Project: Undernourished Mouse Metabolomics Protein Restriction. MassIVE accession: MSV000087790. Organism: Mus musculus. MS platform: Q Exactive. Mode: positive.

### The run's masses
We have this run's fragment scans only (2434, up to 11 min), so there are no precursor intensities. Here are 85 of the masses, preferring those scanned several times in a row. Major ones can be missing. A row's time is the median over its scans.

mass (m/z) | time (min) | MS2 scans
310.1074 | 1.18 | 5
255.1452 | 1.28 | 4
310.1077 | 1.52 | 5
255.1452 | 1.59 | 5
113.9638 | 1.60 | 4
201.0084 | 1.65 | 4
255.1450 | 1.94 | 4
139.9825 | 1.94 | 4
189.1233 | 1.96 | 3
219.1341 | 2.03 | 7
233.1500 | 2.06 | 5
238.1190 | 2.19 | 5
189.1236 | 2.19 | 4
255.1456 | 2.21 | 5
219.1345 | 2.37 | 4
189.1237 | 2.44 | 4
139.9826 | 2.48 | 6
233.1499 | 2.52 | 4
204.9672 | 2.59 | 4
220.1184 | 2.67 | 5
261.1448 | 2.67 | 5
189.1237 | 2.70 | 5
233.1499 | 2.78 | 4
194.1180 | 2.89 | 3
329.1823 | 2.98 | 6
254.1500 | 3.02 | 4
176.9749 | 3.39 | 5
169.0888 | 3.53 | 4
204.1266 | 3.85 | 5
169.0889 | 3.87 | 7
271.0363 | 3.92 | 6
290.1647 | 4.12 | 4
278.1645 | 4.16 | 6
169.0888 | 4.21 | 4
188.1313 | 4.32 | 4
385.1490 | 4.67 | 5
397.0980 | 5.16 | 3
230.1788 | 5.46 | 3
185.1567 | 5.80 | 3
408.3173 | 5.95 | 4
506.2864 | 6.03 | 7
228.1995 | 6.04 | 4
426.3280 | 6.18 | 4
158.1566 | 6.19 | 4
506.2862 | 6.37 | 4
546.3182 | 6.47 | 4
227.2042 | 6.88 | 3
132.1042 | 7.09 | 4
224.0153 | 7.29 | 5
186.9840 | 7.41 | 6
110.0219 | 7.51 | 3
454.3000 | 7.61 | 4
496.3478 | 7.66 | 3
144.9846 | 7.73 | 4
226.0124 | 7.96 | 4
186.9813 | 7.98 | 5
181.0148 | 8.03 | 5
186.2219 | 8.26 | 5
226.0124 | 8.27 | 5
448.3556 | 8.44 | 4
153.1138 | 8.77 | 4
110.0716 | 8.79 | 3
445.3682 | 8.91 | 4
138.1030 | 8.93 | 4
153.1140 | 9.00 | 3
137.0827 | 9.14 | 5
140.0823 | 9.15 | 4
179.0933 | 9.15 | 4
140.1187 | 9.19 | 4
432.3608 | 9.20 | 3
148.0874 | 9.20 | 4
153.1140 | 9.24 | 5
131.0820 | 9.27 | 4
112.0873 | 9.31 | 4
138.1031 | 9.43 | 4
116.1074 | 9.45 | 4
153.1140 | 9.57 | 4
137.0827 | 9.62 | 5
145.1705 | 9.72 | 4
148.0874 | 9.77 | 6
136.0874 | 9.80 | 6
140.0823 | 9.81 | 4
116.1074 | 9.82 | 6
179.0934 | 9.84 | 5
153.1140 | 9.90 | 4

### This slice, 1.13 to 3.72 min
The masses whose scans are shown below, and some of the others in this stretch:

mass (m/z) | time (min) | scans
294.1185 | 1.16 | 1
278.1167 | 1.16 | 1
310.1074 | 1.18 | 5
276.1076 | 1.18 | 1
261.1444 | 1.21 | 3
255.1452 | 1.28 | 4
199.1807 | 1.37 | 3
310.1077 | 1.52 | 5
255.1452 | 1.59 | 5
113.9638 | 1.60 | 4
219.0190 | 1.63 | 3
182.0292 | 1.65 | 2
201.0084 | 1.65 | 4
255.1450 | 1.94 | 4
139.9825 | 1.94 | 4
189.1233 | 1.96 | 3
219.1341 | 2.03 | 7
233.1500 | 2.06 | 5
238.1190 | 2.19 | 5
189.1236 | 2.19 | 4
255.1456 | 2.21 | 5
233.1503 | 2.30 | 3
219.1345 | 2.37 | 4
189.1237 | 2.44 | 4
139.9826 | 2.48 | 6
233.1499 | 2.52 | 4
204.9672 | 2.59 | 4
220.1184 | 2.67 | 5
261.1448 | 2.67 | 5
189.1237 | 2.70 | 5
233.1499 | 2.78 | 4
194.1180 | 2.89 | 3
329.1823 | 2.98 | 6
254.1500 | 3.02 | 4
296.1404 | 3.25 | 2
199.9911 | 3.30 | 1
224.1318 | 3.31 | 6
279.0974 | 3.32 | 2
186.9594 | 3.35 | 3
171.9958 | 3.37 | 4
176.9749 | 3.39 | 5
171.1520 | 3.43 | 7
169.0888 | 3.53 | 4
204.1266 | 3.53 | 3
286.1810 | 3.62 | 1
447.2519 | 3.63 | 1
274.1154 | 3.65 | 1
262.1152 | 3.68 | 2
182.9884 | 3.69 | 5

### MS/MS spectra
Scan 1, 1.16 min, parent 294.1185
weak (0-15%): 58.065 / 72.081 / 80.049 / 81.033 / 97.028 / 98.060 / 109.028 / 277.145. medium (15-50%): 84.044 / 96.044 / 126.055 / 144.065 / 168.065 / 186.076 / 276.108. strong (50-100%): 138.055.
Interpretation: N-Acetylmuramic Acid, C11H19NO8, [M+H]+, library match (level 2). SMILES CC(=O)NC1C(O)OC(CO)C(O)C1OC(C)C(=O)O. Belongs to Organic oxygen compounds / Organooxygen compounds.
Fragment ions:
80.049: C5H6N+
81.033: C5H5O+
84.044: C4H6NO+
96.044: C5H6NO+
97.028: C5H5O2+
98.060: C5H8NO+
109.028: C6H5O2+
126.055: C6H8NO2+
138.055: C7H8NO2+
144.065: C6H10NO3+
168.065: C8H10NO3+
186.076: C8H12NO4+
276.108: C11H18NO7+ loss of H2O

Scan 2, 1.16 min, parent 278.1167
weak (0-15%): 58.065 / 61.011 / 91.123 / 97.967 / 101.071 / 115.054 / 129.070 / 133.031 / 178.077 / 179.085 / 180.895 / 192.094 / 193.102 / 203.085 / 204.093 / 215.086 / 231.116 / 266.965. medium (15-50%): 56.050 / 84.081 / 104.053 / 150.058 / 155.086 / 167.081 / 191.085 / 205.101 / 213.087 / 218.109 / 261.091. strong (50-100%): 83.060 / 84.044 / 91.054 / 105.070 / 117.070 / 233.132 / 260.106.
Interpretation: Tentatively Gln-Met, CSCCC(NC(=O)C(N)CCC(N)=O)C(=O)O or a related isomer (C10H19N3O4S, [M+H]+). Confidence 0.51.
Fragment ions:
56.050: C3H6N+
58.065: C3H8N+
61.011: C2H5S+
83.060: C4H7N2+
84.044: C4H6NO+
84.081: C5H10N+
91.054: C7H7+
101.071: C4H9N2O+
104.053: C4H10NS+
105.070: C8H9+
115.054: C9H7+
117.070: C9H9+
133.031: C5H9O2S+
150.058: C5H12NO2S+
167.081: C8H11N2O2+
179.085: C6H15N2O2S+ loss of C4H5NO2
191.085: C7H15N2O2S+ loss of C3H5NO2
193.102: C7H17N2O2S+ loss of C3H3NO2
203.085: C8H15N2O2S+ loss of C2H5NO2
205.101: C8H17N2O2S+ loss of C2H3NO2
213.087: C9H13N2O4+
215.086: C9H15N2O2S+ loss of CH5NO2
260.106: C10H18N3O3S+ loss of H2O
261.091: C10H17N2O4S+ loss of NH3

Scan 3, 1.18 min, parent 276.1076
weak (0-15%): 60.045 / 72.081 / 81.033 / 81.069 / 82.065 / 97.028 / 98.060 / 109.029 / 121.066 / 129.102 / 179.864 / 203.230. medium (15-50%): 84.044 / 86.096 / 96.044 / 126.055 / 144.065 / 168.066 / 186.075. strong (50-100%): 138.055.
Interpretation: Appears at about the same time as scan 1, and together they fit one molecule, C11H19NO8, as [M+H]+ there and [M+H-H2O]+ here. Tentatively N-Acetylmuramic Acid, CC(=O)NC1C(O)OC(CO)C(O)C1OC(C)C(=O)O (C11H19NO8, [M+H-H2O]+). Confidence 0.61. Likely class: Organooxygen compounds.
Fragment ions:
72.081: C4H10N+
81.033: C5H5O+
82.065: C5H8N+
84.044: C4H6NO+
86.096: C5H12N+
96.044: C5H6NO+
98.060: C5H8NO+
109.029: C6H5O2+
126.055: C6H8NO2+
138.055: C7H8NO2+
144.065: C6H10NO3+
168.066: C8H10NO3+
186.075: C8H12NO4+ loss of C3H6O3
Structure candidates, most likely first:
N-Acetylmuramic Acid, CC(=O)NC1C(O)OC(CO)C(O)C1OC(C)C(=O)O as [M+H-H2O]+, p=0.68
CC(O)=NC1C2OCC(O2)C(O)C1OC(C)C(=O)O as [M+H]+, p=0.18
none of these, p=0.14

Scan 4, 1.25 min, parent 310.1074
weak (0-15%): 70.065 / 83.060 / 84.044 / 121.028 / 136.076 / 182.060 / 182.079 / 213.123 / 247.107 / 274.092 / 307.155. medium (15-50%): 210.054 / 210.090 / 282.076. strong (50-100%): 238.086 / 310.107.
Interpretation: Mass differences fit C2H4 to 282.076. Fragments with one fitting formula: 84.044 C4H6NO+, 83.060 C4H7N2+. Ranked ion formulas (unconfirmed): C13H17ClN5O2+, score 0.31; C10H20N3O6S+, score 0.25. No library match.

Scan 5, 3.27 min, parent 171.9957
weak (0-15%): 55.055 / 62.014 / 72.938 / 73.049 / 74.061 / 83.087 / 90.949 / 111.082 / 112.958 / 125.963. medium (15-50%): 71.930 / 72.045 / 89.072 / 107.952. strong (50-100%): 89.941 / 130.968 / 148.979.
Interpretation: Reads as inorganic or metal-containing ion. Confidence 0.80.

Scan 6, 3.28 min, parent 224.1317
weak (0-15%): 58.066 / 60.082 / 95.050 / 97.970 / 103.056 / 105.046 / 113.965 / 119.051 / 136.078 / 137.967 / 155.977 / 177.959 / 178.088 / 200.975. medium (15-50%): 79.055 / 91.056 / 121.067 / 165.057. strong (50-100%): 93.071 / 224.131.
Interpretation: Mass differences fit C3H9N to 165.057. Fragments with one fitting formula: 58.066 C3H8N+. No confident formula. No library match.

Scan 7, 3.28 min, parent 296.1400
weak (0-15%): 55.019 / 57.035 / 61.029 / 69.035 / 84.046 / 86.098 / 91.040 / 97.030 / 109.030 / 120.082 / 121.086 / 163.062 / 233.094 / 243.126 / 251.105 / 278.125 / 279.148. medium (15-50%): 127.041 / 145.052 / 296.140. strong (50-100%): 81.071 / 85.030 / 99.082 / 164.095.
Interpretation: Fragments with one fitting formula: 69.035 C4H5O+, 61.029 C2H5O2+. No confident formula. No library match.

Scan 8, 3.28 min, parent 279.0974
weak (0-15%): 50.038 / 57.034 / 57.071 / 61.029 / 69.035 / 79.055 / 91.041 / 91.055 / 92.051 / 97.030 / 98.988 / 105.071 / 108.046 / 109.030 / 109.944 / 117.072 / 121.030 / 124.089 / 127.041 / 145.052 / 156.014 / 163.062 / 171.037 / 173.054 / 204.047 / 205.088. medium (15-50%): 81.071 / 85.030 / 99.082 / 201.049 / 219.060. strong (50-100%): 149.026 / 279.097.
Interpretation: Mass differences fit C6H6 to 201.049. Fragments with one fitting formula: 69.035 C4H5O+. No confident formula. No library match.

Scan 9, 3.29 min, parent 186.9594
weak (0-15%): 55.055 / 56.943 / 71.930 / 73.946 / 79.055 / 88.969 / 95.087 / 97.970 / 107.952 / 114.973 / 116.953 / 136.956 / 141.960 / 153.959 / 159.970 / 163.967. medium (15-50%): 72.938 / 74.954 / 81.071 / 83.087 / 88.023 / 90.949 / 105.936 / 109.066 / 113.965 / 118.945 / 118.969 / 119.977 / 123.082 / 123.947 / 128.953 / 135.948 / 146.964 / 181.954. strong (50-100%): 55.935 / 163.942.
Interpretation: Reads as inorganic or metal-containing ion. Confidence 0.80.

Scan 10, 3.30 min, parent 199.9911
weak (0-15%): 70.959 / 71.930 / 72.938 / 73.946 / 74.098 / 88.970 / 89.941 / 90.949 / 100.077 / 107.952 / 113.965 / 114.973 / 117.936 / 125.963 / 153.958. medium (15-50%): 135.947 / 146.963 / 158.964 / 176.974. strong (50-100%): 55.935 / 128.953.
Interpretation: Reads as inorganic or metal-containing ion. Confidence 0.80.

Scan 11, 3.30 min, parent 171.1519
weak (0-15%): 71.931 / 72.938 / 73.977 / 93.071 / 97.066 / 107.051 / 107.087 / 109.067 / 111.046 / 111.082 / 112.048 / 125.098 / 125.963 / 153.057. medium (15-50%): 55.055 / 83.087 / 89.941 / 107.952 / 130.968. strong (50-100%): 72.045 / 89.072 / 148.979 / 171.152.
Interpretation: Fragments with one fitting formula: 72.045 C3H6NO+, 55.055 C4H7+. No confident formula. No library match.

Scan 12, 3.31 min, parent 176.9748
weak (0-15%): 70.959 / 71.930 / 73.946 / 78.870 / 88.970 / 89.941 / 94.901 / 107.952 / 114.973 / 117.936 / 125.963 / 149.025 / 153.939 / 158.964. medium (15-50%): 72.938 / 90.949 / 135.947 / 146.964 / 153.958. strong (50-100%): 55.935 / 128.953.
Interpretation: Reads as inorganic or metal-containing ion. Confidence 0.80.

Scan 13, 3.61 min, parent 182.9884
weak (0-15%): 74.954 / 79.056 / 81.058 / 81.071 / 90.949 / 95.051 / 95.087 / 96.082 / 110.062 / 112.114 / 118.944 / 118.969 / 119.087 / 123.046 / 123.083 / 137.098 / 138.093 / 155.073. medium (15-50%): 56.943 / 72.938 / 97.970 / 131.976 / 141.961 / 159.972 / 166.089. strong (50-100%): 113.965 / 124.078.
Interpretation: Reads as inorganic or metal-containing ion. A better scan would help confirm this. Confidence 0.78.

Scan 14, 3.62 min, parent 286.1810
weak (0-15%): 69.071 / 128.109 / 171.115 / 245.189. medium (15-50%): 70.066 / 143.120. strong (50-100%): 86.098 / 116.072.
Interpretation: Ion formula probably C18H24NO2+. The call may need more than this one scan. Much of the strong signal is not assigned to this ion.

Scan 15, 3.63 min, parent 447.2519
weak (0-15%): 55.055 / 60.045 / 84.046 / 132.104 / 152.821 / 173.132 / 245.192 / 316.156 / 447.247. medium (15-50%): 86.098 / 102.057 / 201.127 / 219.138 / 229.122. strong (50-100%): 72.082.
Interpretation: Fragments with one fitting formula: 173.132 C13H17+, 72.082 C4H10N+, 60.045 C2H6NO+, 55.055 C4H7+. No confident formula. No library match.

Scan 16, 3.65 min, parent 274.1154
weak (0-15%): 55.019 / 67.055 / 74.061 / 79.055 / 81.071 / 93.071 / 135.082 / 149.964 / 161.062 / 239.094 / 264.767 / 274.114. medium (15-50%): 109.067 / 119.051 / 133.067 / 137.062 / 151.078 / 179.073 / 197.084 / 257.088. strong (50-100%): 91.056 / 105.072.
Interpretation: Mass differences fit NH3 to 257.088. Fragments with one fitting formula: 79.055 C6H7+. No confident formula. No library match.

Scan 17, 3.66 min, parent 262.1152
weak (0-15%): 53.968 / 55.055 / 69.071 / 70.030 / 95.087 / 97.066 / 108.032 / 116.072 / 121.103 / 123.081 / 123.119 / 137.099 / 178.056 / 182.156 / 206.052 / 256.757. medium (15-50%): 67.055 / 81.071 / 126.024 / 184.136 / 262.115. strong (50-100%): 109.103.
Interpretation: Mass differences fit C4H8 to 206.052. Fragments with one fitting formula: 81.071 C6H9+. No confident formula. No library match.

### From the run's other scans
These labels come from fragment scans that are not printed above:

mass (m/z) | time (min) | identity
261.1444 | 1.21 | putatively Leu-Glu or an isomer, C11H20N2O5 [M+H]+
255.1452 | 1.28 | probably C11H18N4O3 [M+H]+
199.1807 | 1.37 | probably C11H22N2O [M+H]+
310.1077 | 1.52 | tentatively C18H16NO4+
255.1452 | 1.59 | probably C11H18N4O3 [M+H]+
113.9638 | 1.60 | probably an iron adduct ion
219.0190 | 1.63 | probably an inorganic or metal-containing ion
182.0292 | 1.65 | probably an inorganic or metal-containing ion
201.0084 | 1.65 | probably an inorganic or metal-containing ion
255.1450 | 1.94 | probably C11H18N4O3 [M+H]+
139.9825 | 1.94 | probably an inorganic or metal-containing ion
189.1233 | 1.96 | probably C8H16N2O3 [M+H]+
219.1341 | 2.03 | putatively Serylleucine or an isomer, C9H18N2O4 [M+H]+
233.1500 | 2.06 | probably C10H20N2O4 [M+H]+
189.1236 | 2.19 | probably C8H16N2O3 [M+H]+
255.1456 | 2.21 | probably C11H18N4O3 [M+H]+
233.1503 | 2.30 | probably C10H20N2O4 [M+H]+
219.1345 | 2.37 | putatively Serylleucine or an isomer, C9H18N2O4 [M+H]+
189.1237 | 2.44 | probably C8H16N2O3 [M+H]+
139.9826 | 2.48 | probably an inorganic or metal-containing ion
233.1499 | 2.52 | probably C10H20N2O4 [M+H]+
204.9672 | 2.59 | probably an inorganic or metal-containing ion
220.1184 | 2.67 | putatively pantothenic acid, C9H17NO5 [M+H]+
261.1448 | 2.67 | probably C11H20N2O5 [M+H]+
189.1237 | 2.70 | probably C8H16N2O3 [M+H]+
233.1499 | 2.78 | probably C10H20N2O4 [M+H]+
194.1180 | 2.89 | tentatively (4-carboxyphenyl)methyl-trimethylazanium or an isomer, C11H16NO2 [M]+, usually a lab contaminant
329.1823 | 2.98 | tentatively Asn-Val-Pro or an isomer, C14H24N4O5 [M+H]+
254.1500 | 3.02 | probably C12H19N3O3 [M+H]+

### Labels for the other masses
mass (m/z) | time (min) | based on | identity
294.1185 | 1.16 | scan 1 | putatively N-Acetylmuramic Acid, C11H19NO8 [M+H]+
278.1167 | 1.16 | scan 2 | tentatively Gln-Met or an isomer, C10H19N3O4S [M+H]+
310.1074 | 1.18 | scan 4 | unknown
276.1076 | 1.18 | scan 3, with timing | probably [M+H-H2O]+ of the molecule that gives 294.1185 (putatively N-Acetylmuramic Acid)
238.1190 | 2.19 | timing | probably [M+H-NH3]+ of the molecule that gives 255.1456 (C11H18N4O3)
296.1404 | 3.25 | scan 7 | unknown
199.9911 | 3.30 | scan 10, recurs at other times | probably an inorganic or metal-containing ion (perhaps background, or a peak's tail)
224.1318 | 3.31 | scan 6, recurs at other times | unknown (perhaps background, or a peak's tail)
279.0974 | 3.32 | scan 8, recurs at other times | unknown (perhaps background, or a peak's tail)
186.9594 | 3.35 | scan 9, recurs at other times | probably an inorganic or metal-containing ion (perhaps background, or a peak's tail)
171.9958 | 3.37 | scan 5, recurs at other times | probably an inorganic or metal-containing ion (perhaps background, or a peak's tail)
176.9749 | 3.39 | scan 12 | probably an inorganic or metal-containing ion
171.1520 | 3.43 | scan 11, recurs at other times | unknown (perhaps background, or a peak's tail)
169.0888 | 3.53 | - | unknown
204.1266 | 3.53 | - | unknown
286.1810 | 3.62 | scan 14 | tentatively C18H24NO2+ (the spectrum may be mixed)
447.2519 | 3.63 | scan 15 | unknown
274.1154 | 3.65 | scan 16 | unknown
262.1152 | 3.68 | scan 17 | unknown
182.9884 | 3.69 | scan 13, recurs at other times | probably an inorganic or metal-containing ion (perhaps background, or a peak's tail)

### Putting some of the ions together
- At 1.16 min, 2 masses probably come from one molecule, putatively N-Acetylmuramic Acid (C11H19NO8): 294.1185 [M+H]+ and 276.1076 [M+H-H2O]+.
- At 2.21 min, 2 masses probably come from one molecule, C11H18N4O3: 255.1456 [M+H]+ and 238.1190 [M+H-NH3]+.